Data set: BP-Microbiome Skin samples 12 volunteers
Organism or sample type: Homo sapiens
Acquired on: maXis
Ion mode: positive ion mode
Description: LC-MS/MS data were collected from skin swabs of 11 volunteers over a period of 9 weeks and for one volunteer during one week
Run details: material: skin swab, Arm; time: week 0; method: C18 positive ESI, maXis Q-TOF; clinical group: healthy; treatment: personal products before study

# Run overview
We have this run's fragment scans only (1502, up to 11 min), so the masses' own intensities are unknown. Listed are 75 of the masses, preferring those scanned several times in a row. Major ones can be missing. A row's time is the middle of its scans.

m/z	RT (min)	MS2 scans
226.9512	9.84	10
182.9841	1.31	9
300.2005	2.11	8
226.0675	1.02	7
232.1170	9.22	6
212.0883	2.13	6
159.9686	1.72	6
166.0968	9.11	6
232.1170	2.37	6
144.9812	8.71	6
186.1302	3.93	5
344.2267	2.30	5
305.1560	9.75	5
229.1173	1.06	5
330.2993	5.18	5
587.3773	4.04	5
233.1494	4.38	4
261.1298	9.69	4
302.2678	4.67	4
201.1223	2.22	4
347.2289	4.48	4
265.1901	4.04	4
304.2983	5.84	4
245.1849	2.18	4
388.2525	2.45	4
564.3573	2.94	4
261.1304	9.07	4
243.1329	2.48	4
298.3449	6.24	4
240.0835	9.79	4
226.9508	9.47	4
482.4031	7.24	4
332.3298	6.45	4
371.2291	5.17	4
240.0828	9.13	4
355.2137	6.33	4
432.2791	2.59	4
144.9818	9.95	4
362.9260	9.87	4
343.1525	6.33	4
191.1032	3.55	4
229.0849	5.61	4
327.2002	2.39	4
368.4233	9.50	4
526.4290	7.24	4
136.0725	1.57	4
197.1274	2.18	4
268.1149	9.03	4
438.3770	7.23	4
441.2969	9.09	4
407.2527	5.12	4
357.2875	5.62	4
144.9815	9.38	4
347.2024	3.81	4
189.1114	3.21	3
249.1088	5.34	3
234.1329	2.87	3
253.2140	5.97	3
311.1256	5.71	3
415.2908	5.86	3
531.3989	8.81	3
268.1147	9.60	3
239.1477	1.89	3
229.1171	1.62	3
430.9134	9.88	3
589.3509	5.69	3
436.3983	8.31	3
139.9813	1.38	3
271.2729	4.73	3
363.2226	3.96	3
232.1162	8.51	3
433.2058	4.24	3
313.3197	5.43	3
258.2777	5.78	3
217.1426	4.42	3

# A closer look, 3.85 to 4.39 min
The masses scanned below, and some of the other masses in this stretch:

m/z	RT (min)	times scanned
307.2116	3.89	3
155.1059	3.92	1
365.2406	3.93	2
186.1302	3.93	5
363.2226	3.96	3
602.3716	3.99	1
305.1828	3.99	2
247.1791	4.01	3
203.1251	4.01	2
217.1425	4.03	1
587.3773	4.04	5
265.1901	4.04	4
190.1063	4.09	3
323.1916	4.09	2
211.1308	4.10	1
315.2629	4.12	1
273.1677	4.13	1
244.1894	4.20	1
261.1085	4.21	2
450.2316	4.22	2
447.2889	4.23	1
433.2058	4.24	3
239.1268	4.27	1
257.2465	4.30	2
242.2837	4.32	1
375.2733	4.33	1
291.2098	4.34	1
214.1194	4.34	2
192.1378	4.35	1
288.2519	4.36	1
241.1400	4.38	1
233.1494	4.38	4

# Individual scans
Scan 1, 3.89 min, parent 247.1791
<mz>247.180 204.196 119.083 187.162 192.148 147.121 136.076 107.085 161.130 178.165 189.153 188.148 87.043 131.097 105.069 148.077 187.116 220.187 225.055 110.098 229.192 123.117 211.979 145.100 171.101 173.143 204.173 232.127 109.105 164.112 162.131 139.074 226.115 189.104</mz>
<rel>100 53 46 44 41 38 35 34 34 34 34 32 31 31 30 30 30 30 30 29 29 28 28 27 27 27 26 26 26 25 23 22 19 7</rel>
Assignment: Losses from the precursor: HNCO to 204.173. By mass alone: 123.117 C9H15+.

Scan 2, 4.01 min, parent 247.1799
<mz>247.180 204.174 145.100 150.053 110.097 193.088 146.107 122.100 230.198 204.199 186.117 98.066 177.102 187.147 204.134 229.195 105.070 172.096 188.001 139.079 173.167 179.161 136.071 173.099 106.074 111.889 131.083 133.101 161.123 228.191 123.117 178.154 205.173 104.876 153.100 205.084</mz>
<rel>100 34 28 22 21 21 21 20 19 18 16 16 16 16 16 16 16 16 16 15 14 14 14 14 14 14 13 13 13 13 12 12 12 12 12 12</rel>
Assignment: Ion formula probably C15H23N2O+. Another ion of the same compound would help confirm this. Some main peaks are unassigned, so the spectrum may be mixed.

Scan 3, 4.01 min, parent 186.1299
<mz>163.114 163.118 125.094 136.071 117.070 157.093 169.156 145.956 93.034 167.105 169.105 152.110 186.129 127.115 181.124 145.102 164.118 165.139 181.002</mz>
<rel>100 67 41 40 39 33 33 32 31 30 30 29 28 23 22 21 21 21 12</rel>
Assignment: By mass alone: 145.102 C11H13+.

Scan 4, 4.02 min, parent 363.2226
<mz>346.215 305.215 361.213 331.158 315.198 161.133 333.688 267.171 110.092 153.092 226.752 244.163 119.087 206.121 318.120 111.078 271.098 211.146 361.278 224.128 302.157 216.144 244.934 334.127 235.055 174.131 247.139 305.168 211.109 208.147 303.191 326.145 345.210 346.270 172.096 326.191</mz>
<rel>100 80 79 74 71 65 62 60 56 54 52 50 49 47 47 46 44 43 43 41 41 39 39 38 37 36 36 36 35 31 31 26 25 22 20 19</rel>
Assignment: Losses from the precursor: H2O to 345.210. By mass alone: 161.133 C12H17+.

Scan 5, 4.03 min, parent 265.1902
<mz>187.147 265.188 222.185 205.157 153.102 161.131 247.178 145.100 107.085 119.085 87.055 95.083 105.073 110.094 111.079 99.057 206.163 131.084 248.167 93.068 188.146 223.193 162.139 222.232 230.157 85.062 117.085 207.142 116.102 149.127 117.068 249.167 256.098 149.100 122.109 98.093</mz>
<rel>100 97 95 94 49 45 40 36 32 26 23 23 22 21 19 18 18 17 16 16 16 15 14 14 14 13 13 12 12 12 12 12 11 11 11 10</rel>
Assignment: Ion formula probably C15H25N2O2+. (p = 0.58).
Assigned peaks: 87.055 = C3H7N2O+ | 107.085 = C8H11+ | 111.079 = C7H11O+ | 119.085 = C9H11+ | 131.084 = C10H11+ | 145.100 = C11H13+ | 153.102 = C8H13N2O+ | 161.131 = C12H17+ | 187.147 = C14H19+ loss of CH6N2O2 | 205.157 = C14H21O+ loss of CH4N2O | 222.185 = C14H24NO+ loss of HNCO | 265.188 = C15H25N2O2+ (precursor)

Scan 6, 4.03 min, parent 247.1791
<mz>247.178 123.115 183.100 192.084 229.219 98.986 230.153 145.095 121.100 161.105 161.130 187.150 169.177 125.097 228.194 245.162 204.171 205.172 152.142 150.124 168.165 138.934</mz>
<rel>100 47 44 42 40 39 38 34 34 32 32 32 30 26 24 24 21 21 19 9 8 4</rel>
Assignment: Ion formula probably C15H23N2O+. Another ion of the same compound would help confirm this. Some main peaks are unassigned, so the spectrum may be mixed.

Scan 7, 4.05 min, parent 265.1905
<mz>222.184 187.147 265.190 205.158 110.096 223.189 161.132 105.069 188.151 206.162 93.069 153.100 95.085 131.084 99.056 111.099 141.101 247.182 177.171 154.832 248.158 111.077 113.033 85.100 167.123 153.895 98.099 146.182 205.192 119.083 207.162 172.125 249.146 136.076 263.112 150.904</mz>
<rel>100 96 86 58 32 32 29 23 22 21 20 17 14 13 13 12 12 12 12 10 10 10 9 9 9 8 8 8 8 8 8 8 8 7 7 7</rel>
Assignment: Ion formula C15H25N2O2+; adduct and structure open. (p = 0.99).
Assigned peaks: 93.069 = C7H9+ | 95.085 = C7H11+ | 99.056 = C4H7N2O+ | 105.069 = C8H9+ | 110.096 = C7H12N+ | 113.033 = C4H5N2O2+ | 136.076 = C8H10NO+ | 141.101 = C7H13N2O+ | 161.132 = C12H17+ | 187.147 = C14H19+ loss of CH6N2O2 | 205.158 = C14H21O+ loss of CH4N2O | 222.184 = C14H24NO+ loss of HNCO | 247.182 = C15H23N2O+ loss of H2O | 265.190 = C15H25N2O2+ (precursor)

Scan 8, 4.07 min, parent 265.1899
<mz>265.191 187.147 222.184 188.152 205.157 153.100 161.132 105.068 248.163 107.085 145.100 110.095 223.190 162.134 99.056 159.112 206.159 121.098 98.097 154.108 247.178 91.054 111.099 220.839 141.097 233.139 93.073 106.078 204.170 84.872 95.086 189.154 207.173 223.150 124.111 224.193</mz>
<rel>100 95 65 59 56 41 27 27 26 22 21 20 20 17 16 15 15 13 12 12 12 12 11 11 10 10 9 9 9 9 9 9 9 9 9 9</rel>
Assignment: Ion formula C15H25N2O2+; adduct and structure open. This scan alone may not settle the call. (p = 0.97).
Assigned peaks: 91.054 = C7H7+ | 95.086 = C7H11+ | 98.097 = C6H12N+ | 99.056 = C4H7N2O+ | 107.085 = C8H11+ | 110.095 = C7H12N+ | 121.098 = C4H13N2O2+ | 124.111 = C8H14N+ | 145.100 = C11H13+ | 159.112 = C7H15N2O2+ | 161.132 = C12H17+ | 187.147 = C14H19+ loss of CH6N2O2 | 207.173 = C14H23O+ loss of CH2N2O | 222.184 = C14H24NO+ loss of HNCO | 248.163 = C15H22NO2+ loss of NH3 | 265.191 = C15H25N2O2+ (precursor)

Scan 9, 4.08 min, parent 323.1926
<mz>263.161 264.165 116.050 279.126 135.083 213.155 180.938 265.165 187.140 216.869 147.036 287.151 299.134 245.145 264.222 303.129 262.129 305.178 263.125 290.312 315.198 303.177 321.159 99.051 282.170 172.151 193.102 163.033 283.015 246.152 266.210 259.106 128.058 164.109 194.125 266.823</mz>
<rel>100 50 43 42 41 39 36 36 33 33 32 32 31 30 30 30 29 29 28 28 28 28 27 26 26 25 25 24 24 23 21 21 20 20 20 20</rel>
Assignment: Losses from the precursor: C6H6 to 245.145. By mass alone: 116.050 C8H6N+.

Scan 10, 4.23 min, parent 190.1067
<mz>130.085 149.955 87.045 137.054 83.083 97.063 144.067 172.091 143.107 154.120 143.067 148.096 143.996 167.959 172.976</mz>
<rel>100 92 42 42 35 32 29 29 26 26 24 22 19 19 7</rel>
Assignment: Ion formula probably C8H16NO4+. Some main peaks are unassigned, so the spectrum may be mixed.

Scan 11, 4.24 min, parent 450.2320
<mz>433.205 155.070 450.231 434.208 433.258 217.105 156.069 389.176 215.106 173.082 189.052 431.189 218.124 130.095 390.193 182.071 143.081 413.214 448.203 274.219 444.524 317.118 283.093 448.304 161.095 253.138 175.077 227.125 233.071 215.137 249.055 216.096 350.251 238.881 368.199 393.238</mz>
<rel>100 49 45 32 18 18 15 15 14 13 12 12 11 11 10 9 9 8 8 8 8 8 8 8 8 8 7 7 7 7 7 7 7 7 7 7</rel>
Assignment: Tentatively 1,4,7,14,17,20-hexaoxacyclohexacosane-8,13,21,26-tetrone, O=C1CCCCC(=O)OCCOCCOC(=O)CCCCC(=O)OCCOCCO1 (C20H32O10, [M+NH4]+). This scan alone may not settle the call. (p = 0.68).
Assigned peaks: 155.070 = C8H11O3+ | 161.095 = C11H13O+ | 173.082 = C8H13O4+ | 175.077 = C11H11O2+ | 215.106 = C14H15O2+ | 217.105 = C10H17O5+ | 350.251 = C17H36NO6+ loss of C3O4 | 433.205 = C20H33O10+ loss of NH3 | 450.231 = C20H36NO10+ (precursor)
Structure candidates for C20H32O10 [M+NH4]+, most likely first: 0.68 1,4,7,14,17,20-hexaoxacyclohexacosane-8,13,21,26-tetrone, O=C1CCCCC(=O)OCCOCCOC(=O)CCCCC(=O)OCCOCCO1 | 0.32 not listed

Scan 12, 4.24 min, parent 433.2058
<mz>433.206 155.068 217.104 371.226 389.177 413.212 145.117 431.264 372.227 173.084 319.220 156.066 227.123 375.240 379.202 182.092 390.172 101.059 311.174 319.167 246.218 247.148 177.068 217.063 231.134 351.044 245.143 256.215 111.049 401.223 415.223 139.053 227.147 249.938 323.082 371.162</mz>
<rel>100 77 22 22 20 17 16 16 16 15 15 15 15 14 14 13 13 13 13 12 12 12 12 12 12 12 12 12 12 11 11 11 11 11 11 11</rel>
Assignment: Elutes with scan 11, and together they fit one molecule, C20H32O10, as [M+NH4]+ there and [M+H]+ here. The ion is then C20H33O10+.

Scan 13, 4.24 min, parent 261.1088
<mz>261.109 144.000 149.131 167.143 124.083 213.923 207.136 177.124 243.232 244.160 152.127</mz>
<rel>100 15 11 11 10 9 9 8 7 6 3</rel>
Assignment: Ion formula probably C13H18NaO4+. This scan alone may not settle the call.

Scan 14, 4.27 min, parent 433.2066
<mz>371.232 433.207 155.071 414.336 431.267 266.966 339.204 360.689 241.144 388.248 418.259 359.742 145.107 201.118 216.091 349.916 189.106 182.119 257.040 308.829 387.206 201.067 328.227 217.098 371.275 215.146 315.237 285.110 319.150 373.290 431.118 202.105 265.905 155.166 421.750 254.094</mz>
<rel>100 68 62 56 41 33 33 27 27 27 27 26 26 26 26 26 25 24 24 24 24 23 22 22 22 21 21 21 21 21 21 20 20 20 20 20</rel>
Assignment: Comes out with scan 11, and the two masses fit one molecule, C20H32O10, as [M+NH4]+ there and [M+H]+ here. The ion is then C20H33O10+.

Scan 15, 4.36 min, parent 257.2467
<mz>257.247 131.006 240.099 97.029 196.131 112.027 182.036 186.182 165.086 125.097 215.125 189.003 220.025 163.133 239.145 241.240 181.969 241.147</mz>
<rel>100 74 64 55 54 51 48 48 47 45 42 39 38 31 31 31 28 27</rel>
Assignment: Ion formula probably C16H33O2+. This scan alone may not settle the call. Some main peaks are unassigned, so the spectrum may be mixed.

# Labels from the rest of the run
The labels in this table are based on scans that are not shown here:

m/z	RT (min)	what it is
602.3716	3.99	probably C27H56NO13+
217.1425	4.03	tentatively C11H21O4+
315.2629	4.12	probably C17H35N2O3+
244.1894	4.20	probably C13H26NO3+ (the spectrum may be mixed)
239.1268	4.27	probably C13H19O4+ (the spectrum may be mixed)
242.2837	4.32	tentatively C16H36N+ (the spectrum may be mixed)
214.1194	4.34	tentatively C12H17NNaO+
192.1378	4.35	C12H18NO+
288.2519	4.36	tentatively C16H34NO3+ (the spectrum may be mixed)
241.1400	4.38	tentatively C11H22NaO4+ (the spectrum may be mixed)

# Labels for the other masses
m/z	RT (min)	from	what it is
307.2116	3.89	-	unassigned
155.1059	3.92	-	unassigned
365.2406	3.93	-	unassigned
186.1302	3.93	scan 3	unassigned
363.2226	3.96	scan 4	unassigned
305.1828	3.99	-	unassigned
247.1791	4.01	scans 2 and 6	tentatively C15H23N2O+ (the spectrum may be mixed)
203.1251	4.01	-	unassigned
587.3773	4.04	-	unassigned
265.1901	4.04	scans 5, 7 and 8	tentatively C15H25N2O2+
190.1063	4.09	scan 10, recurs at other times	tentatively C8H16NO4+ (the spectrum may be mixed) (perhaps background, or a peak's tail)
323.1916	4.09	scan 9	unassigned
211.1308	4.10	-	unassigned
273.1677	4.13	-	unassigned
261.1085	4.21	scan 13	tentatively C13H18NaO4+
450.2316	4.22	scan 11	tentatively 1,4,7,14,17,20-hexaoxacyclohexacosane-8,13,21,26-tetrone, C20H32O10 [M+NH4]+, usually a lab contaminant
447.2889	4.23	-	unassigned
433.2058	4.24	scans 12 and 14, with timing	probably [M+H]+ of the molecule that gives 450.2316 (C20H32O10), usually a lab contaminant
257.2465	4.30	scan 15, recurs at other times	tentatively C16H33O2+ (the spectrum may be mixed) (perhaps background, or a peak's tail)
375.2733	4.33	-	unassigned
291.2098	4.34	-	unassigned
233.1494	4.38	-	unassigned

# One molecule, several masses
- At 4.22 min, 2 masses probably come from one molecule, tentatively 1,4,7,14,17,20-hexaoxacyclohexacosane-8,13,21,26-tetrone (C20H32O10), usually a lab contaminant: 450.2316 [M+NH4]+ and 433.2058 [M+H]+.